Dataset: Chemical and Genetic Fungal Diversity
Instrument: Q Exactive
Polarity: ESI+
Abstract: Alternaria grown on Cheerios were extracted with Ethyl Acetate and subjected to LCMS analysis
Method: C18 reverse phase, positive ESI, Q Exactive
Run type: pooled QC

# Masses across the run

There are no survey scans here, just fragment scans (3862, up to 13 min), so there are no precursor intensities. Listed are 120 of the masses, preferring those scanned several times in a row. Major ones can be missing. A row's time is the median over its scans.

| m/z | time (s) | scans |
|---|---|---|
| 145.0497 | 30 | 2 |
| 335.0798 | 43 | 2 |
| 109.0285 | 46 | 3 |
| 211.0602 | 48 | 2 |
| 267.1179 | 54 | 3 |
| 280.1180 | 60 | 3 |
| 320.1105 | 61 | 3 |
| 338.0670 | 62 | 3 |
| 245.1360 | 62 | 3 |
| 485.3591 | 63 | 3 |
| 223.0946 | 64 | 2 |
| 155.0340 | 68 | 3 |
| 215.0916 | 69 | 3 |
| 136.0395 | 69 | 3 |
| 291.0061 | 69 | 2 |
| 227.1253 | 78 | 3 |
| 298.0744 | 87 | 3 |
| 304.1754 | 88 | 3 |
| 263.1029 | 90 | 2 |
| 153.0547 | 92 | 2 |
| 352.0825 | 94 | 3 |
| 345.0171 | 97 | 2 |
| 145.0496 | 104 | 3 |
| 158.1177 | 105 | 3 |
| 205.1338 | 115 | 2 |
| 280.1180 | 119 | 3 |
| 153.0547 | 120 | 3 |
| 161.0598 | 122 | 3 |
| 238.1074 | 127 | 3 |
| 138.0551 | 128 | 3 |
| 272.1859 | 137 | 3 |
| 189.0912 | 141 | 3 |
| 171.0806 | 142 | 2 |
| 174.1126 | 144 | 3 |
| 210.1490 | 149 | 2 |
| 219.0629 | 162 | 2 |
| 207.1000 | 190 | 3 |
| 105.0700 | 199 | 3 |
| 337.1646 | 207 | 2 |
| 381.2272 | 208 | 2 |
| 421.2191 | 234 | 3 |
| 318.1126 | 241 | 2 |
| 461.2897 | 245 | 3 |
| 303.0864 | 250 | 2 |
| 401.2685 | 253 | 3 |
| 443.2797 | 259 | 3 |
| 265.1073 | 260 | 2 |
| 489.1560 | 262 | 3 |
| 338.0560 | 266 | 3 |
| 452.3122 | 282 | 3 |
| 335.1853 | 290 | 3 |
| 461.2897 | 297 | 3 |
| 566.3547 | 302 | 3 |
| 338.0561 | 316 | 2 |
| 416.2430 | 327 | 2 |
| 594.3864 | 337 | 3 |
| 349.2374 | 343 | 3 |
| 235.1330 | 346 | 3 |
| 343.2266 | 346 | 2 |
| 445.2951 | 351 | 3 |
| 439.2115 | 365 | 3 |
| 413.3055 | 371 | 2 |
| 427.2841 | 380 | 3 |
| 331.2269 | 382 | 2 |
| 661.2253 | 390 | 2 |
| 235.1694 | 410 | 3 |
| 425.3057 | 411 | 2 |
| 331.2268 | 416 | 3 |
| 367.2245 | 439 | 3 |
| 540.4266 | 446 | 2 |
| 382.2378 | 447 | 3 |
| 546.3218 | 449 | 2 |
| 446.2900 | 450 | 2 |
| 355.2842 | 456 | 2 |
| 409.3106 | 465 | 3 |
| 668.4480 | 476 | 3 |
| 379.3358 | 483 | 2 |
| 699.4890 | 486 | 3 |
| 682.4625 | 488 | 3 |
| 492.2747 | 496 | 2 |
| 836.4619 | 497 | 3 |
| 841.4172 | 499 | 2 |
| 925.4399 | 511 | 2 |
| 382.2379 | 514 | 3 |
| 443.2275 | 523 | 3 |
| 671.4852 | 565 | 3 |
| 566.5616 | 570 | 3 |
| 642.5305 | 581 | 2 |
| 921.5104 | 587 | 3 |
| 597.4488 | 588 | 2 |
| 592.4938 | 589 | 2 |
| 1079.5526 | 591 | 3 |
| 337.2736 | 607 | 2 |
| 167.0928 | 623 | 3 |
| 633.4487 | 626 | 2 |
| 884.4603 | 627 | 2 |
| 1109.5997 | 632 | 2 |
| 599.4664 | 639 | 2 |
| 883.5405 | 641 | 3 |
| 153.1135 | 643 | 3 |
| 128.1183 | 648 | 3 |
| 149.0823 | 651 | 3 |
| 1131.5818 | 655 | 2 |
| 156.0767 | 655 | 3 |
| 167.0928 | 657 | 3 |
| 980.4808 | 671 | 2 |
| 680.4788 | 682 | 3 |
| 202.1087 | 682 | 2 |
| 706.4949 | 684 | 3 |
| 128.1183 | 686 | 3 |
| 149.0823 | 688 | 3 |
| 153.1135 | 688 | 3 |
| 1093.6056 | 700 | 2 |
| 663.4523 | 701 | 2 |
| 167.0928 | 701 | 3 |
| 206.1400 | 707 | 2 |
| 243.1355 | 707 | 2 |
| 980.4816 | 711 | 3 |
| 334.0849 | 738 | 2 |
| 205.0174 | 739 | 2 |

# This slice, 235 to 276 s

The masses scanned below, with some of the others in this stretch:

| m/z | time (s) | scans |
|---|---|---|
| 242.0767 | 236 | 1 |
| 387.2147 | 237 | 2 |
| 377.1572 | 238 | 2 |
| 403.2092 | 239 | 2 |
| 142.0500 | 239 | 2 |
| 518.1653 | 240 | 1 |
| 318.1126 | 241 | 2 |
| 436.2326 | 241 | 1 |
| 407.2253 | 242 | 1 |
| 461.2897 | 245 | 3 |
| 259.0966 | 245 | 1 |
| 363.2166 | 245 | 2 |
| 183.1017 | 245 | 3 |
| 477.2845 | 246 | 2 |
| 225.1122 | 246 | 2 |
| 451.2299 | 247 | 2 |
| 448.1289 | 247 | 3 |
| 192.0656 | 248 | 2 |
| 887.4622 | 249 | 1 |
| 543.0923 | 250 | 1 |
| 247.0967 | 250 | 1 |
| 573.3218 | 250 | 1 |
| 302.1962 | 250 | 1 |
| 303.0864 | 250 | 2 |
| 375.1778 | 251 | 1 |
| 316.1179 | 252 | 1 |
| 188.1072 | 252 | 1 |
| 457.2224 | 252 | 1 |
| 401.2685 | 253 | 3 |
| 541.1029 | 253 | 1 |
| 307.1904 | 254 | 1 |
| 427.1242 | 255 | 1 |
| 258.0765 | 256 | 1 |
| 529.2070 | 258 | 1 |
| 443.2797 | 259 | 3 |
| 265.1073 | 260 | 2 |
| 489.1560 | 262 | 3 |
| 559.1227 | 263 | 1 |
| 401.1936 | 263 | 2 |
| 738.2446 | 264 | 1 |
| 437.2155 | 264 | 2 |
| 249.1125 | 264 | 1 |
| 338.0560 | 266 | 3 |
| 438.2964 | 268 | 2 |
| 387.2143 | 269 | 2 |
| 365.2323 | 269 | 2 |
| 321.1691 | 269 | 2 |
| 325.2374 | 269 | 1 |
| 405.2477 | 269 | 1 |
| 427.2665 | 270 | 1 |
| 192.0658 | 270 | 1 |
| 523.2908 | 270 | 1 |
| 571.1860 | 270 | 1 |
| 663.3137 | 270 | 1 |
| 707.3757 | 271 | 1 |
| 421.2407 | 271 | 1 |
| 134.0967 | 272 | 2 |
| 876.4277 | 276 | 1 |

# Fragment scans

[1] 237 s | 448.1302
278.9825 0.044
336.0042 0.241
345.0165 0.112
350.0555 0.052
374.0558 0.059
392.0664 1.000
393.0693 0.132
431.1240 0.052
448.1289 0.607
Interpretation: Likely metal adduct ion. Confidence 0.50.

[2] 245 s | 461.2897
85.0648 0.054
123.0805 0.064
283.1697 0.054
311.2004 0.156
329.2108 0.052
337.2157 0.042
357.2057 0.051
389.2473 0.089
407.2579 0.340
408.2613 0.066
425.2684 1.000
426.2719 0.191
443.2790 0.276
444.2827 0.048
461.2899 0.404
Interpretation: Likely formula C27H40O6 ([M+H]+, ion C27H41O6+). Confidence 0.80.
Peak formulas, by exact mass: 461.2899: C27H41O6+ (precursor); 443.2790: C27H39O5+ (loss of H2O); 425.2684: C27H37O4+ (loss of 2 H2O); 407.2579: C27H35O3+ (loss of 3 H2O); 389.2473: C27H33O2+; 357.2057: C22H29O4+; 329.2108: C21H29O3+; 311.2004: C21H27O2+; 283.1697: C19H23O2+; 123.0805: C8H11O+; 85.0648: C5H9O+

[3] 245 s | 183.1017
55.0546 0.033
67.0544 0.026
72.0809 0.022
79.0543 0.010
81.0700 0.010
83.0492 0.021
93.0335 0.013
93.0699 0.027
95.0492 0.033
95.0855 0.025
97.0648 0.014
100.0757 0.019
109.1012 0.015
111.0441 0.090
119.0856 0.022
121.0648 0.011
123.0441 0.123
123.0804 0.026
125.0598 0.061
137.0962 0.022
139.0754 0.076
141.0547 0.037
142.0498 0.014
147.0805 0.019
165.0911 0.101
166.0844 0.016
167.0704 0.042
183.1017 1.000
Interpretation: Likely formula C10H14O3 ([M+H]+, ion C10H15O3+). Confidence 0.86.
Peak formulas, by exact mass: 183.1017: C10H15O3+ (precursor); 167.0704: C9H11O3+ (loss of CH4); 165.0911: C10H13O2+ (loss of H2O); 147.0805: C10H11O+ (loss of 2 H2O); 141.0547: C7H9O3+ (loss of C3H6); 139.0754: C8H11O2+ (loss of C2H4O); 137.0962: C9H13O+ (loss of CH2O2); 125.0598: C7H9O2+ (loss of C3H6O); 123.0804: C8H11O+ (loss of C2H4O2); 123.0441: C7H7O2+ (loss of C3H8O); 121.0648: C8H9O+ (loss of C2H6O2); 119.0856: C9H11+ (loss of CH2O2 + H2O); 111.0441: C6H7O2+ (loss of C4H8O); 109.1012: C8H13+ (loss of C2H2O3); 97.0648: C6H9O+ (loss of C4H6O2); 95.0855: C7H11+ (loss of C3H4O3); 95.0492: C6H7O+ (loss of C4H8O2); 93.0699: C7H9+ (loss of C3H6O3); 93.0335: C6H5O+ (loss of C4H10O2); 83.0492: C5H7O+; 81.0700: C6H9+; 79.0543: C6H7+; 67.0544: C5H7+; 55.0546: C4H7+

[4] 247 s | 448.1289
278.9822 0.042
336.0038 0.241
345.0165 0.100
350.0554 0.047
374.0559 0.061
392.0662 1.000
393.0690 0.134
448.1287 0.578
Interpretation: Likely metal adduct ion. Confidence 0.50.

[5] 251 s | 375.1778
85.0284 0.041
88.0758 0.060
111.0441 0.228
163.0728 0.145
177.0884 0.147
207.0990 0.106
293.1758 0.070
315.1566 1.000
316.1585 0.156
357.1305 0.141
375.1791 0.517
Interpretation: Likely formula C19H28O6 ([M+Na]+, ion C19H28NaO6+). Confidence 0.96.
Chance of each structure for C19H28O6 [M+Na]+: CC(=O)OCC12OC3C=C(C)C(O)CC3(C)C1(C)CCC2OC(C)=O (8%); C=CC(C)C(=O)C=C(CCC(=C)COC(C)=O)C(C)(O)COC(C)=O (3%); something else (89%)
Peak formulas, by exact mass: 375.1791: C19H28NaO6+ (precursor); 315.1566: C17H24NaO4+ (loss of C2H4O2); 293.1758: C17H25O4+ (loss of C2H3NaO2); 207.0990: C10H16NaO3+; 177.0884: C9H14NaO2+; 163.0728: C8H12NaO2+; 111.0441: C6H7O2+; 85.0284: C4H5O2+

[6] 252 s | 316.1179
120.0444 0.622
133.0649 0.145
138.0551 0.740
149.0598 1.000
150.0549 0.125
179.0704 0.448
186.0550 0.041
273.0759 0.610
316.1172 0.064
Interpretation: Likely formula C17H17NO5 ([M+H]+, ion C17H18NO5+). Confidence 0.73.
Peak formulas, by exact mass: 316.1172: C17H18NO5+ (precursor); 273.0759: C15H13O5+ (loss of C2H5N); 186.0550: C11H8NO2+; 179.0704: C10H11O3+; 150.0549: C8H8NO2+; 149.0598: C9H9O2+; 138.0551: C7H8NO2+; 133.0649: C9H9O+; 120.0444: C7H6NO+

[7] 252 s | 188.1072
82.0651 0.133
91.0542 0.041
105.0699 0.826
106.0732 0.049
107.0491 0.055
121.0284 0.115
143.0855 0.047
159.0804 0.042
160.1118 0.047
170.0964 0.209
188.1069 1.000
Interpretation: Ion formula C12H14NO+; adduct and structure open. Confidence 0.95.
Peak formulas, by exact mass: 188.1069: C12H14NO+ (precursor); 170.0964: C12H12N+ (loss of H2O); 160.1118: C11H14N+ (loss of CO); 159.0804: C11H11O+ (loss of CH3N); 143.0855: C11H11+ (loss of CH3NO); 107.0491: C7H7O+ (loss of C5H7N); 105.0699: C8H9+ (loss of C4H5NO); 91.0542: C7H7+ (loss of C5H7NO); 82.0651: C5H8N+

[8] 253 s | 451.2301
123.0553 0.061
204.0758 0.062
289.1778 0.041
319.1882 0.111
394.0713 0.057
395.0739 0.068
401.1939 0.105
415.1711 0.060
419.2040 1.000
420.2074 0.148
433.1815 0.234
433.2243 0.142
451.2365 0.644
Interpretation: Losses from the precursor: CH4O to 419.2040, C5H8O4 to 319.1882. Low-mass fragments fit 123.0553 C6H7N2O+.

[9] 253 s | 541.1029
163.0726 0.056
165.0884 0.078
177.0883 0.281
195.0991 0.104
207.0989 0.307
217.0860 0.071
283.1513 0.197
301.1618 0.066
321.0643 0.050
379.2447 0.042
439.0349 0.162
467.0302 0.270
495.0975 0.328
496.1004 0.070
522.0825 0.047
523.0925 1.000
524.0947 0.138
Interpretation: Losses from the precursor: H2O to 523.0925, CH2O2 to 495.0975.

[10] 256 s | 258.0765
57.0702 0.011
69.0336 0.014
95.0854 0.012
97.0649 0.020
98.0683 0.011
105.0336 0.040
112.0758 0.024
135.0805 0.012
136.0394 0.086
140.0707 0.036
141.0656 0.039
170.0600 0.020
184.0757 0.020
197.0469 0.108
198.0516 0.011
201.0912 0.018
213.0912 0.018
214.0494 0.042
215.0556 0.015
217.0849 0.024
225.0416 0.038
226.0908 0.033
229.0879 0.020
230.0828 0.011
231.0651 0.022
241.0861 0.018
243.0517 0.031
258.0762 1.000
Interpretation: Likely formula C14H11NO4 ([M+H]+, ion C14H12NO4+). Confidence 0.94.
Peak formulas, by exact mass: 258.0762: C14H12NO4+ (precursor); 231.0651: C13H11O4+ (loss of HCN); 225.0416: C13H7NO3+•; 214.0494: C12H8NO3+ (loss of C2H4O); 197.0469: C12H7NO2+•; 184.0757: C12H10NO+ (loss of C2H2O3); 170.0600: C11H8NO+ (loss of C3H4O3); 136.0394: C7H6NO2+; 105.0336: C7H5O+; 69.0336: C4H5O+

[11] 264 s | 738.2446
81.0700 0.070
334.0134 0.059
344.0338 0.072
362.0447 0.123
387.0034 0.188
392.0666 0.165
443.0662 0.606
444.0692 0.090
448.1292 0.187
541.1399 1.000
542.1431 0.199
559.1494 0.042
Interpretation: Formula candidates: C30H44NO20+ 0.79. Top candidate: [M+NH4]+ of C30H40O20. Assuming C30H44NO20+: fragments: 559.1494 C20H31O18+, 541.1399 C20H29O17+, 448.1292 C14H26NO15+, 443.0662 C14H19O16+, 392.0666 C10H18NO15+, 387.0034 C10H11O16+, 81.0700 C6H9+.

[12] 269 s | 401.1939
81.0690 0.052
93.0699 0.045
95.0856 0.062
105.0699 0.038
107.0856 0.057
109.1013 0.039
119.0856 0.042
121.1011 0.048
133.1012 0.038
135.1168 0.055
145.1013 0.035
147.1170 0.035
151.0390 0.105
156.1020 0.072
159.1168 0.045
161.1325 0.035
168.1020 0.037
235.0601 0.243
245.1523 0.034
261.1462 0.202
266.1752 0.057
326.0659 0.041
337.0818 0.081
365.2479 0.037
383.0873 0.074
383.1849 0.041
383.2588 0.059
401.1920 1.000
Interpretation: Likely formula C21H30O6 ([M+Na]+, ion C21H30NaO6+). Confidence 0.98.
Peak formulas, by exact mass: 401.1920: C21H30NaO6+ (precursor); 261.1462: C14H22NaO3+; 245.1523: C14H22NaO2+; 235.0601: C12H11O5+; 161.1325: C12H17+; 159.1168: C12H15+; 151.0390: C8H7O3+; 147.1170: C11H15+; 145.1013: C11H13+; 135.1168: C10H15+; 133.1012: C10H13+; 121.1011: C9H13+; 119.0856: C9H11+; 109.1013: C8H13+; 107.0856: C8H11+; 105.0699: C8H9+; 95.0856: C7H11+; 93.0699: C7H9+; 81.0690: C6H9+

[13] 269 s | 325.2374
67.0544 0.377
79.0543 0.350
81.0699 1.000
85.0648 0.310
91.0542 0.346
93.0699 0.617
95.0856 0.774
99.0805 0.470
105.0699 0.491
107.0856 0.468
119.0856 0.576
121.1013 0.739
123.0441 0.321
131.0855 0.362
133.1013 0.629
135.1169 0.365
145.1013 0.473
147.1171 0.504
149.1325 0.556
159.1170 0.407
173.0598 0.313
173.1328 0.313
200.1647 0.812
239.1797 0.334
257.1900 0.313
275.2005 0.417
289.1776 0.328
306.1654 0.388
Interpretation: Likely formula C19H32O4 ([M+H]+, ion C19H33O4+). Confidence 0.86.
Peak formulas, by exact mass: 275.2005: C18H27O2+; 257.1900: C18H25O+; 239.1797: C18H23+; 173.1328: C13H17+; 159.1170: C12H15+; 149.1325: C11H17+; 147.1171: C11H15+; 145.1013: C11H13+; 135.1169: C10H15+; 133.1013: C10H13+; 131.0855: C10H11+; 123.0441: C7H7O2+; 121.1013: C9H13+; 119.0856: C9H11+; 107.0856: C8H11+; 105.0699: C8H9+; 99.0805: C6H11O+; 95.0856: C7H11+; 93.0699: C7H9+; 91.0542: C7H7+; 85.0648: C5H9O+; 81.0699: C6H9+; 79.0543: C6H7+; 67.0544: C5H7+

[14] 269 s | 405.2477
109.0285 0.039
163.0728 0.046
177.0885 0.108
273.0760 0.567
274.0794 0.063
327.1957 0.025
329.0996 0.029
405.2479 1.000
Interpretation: Ion formula C19H34N4NaO4+; adduct and structure open. Another ion of the same compound would help confirm this.

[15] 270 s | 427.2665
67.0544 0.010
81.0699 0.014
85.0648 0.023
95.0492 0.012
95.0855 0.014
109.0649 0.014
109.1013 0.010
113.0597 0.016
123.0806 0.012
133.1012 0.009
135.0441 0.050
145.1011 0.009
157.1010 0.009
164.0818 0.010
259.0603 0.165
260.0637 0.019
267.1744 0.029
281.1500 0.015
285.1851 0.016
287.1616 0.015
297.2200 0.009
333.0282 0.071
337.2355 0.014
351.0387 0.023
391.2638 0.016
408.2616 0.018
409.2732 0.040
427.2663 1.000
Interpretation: Low-mass fragments fit 157.1010 C12H13+, 145.1011 C11H13+, 133.1012 C10H13+, 123.0806 C8H11O+, 113.0597 C6H9O2+, 109.1013 C8H13+, 109.0649 C7H9O+, 95.0855 C7H11+, 95.0492 C6H7O+, 85.0648 C5H9O+, 81.0699 C6H9+, 67.0544 C5H7+.

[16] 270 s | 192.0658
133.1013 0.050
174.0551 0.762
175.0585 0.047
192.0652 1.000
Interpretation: Ion formula C10H10NO3+; adduct and structure open. Confidence 1.00.
Peak formulas, by exact mass: 192.0652: C10H10NO3+ (precursor); 174.0551: C10H8NO2+ (loss of H2O)

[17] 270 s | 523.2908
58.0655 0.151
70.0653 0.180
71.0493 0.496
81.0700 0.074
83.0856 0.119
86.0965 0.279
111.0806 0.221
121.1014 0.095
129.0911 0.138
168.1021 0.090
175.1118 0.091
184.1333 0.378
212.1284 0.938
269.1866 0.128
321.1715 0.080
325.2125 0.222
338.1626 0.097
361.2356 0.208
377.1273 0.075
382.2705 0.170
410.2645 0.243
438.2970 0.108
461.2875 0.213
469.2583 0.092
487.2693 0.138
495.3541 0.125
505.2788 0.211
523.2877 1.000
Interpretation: Losses from the precursor: 2 H2O to 487.2693, C2H8NO4P to 382.2705. Low-mass fragments fit 129.0911 C7H13O2+, 121.1014 C9H13+, 111.0806 C7H11O+, 86.0965 C5H12N+, 83.0856 C6H11+, 81.0700 C6H9+, 71.0493 C4H7O+, 70.0653 C4H8N+, 58.0655 C3H8N+. Commonly read as 86.0965 (leucine or isoleucine immonium), 70.0653 (proline immonium), though other structures fit.

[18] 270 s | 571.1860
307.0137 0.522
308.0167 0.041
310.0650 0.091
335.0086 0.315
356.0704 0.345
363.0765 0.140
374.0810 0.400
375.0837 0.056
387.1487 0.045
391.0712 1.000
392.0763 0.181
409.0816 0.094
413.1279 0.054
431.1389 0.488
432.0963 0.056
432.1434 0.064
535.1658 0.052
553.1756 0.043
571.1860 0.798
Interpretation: Formula candidates: C27H31N4O8S+ 0.13.

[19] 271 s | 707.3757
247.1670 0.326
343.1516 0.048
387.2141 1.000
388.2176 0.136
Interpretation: Formula candidates: C39H56NaO10+ 0.37.

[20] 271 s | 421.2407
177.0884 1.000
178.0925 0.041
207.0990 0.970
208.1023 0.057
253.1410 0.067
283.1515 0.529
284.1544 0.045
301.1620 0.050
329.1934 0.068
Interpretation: [M+H]+ of C16H32N6O7, probably COCOCN(COC)c1nc(N(COC)COC)nc(N(COC)COC)n1. Confidence 0.76.
Chance of each structure for C16H32N6O7 [M+H]+: COCOCN(COC)c1nc(N(COC)COC)nc(N(COC)COC)n1 (76%); something else (24%)
Peak formulas, by exact mass: 329.1934: C13H25N6O4+ (loss of C3H8O3); 301.1620: C11H21N6O4+; 207.0990: C8H11N6O+; 177.0884: C7H9N6+

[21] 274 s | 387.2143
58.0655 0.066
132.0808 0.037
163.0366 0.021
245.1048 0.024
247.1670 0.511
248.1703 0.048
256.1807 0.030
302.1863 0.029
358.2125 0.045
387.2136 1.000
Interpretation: Likely formula C21H32O5 ([M+Na]+, ion C21H32NaO5+). Confidence 0.75.
Chance of each structure for C21H32O5 [M+Na]+: Talarolutin B, CC1CC(=O)C2=C(O1)OC1(C)CCC3C(C)(C)C(O)CC(O)C3(C)C1C2 (14%); Tricycloalternarene 6a, CC(CCC(O)C(C)(C)O)C1=CCC2(C)OC3=C(CC12)C(=O)CCC3O (3%); Tricycloalternarene 6b, CC(CCC(O)C(C)(C)O)C1=CCC2(C)OC3=C(CC12)C(=O)C(O)CC3 (3%); something else (80%)
Peak formulas, by exact mass: 387.2136: C21H32NaO5+ (precursor); 247.1670: C14H24NaO2+; 163.0366: C7H8NaO3+

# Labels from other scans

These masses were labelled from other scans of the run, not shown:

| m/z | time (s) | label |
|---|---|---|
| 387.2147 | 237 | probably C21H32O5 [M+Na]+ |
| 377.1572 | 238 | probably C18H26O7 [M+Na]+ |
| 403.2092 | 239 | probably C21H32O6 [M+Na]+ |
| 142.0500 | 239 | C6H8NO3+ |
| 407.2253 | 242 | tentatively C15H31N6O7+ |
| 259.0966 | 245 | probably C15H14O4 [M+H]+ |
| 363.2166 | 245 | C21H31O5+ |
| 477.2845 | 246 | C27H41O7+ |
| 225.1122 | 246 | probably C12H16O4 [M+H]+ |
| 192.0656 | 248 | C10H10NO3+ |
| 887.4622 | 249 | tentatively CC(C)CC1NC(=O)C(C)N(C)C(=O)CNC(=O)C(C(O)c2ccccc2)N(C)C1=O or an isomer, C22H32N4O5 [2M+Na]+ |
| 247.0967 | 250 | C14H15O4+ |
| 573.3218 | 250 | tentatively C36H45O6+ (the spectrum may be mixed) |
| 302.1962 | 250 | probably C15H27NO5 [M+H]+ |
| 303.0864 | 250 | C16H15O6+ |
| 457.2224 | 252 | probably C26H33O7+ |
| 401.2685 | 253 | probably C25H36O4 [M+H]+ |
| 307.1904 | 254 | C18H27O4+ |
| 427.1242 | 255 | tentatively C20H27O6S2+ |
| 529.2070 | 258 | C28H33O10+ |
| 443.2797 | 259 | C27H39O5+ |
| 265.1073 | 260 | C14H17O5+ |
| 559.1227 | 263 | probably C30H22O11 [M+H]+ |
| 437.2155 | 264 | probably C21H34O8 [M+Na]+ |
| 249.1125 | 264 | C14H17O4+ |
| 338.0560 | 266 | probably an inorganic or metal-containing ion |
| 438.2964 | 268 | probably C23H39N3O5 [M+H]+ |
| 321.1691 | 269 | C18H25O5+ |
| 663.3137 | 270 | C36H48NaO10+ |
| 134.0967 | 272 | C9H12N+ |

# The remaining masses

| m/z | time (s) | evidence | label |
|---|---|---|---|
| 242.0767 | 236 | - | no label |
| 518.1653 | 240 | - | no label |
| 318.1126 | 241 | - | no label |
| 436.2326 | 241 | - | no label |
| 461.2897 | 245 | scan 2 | probably C27H40O6 [M+H]+ |
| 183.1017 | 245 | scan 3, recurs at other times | probably C10H14O3 [M+H]+ (perhaps background, or a peak's tail) |
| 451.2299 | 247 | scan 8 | no label |
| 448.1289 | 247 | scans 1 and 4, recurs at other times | probably a metal adduct ion (perhaps background, or a peak's tail) |
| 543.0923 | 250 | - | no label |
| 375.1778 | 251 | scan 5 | probably C19H28O6 [M+Na]+ |
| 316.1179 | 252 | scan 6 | probably C17H17NO5 [M+H]+ |
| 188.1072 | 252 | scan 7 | C12H14NO+ |
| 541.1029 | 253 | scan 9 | no label |
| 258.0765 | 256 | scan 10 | probably C14H11NO4 [M+H]+ |
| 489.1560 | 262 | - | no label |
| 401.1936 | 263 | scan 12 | probably C21H30O6 [M+Na]+ |
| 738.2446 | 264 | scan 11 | no label |
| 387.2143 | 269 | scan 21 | probably C21H32O5 [M+Na]+ |
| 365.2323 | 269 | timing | probably [M+H]+ of the molecule that gives 387.2143 (C21H32O5) |
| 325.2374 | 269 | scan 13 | probably C19H32O4 [M+H]+ |
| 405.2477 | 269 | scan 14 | probably C19H34N4NaO4+ |
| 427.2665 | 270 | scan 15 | no label |
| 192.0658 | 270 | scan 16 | C10H10NO3+ |
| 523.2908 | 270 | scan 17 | no label |
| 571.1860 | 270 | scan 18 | no label |
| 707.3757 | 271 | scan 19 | no label |
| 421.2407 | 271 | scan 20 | likely COCOCN(COC)c1nc(N(COC)COC)nc(N(COC)COC)n1, C16H32N6O7 [M+H]+, usually a lab contaminant |
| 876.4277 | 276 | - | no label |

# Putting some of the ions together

- At 269 s, 2 masses probably come from one molecule, C21H32O5: 387.2143 [M+Na]+ and 365.2323 [M+H]+.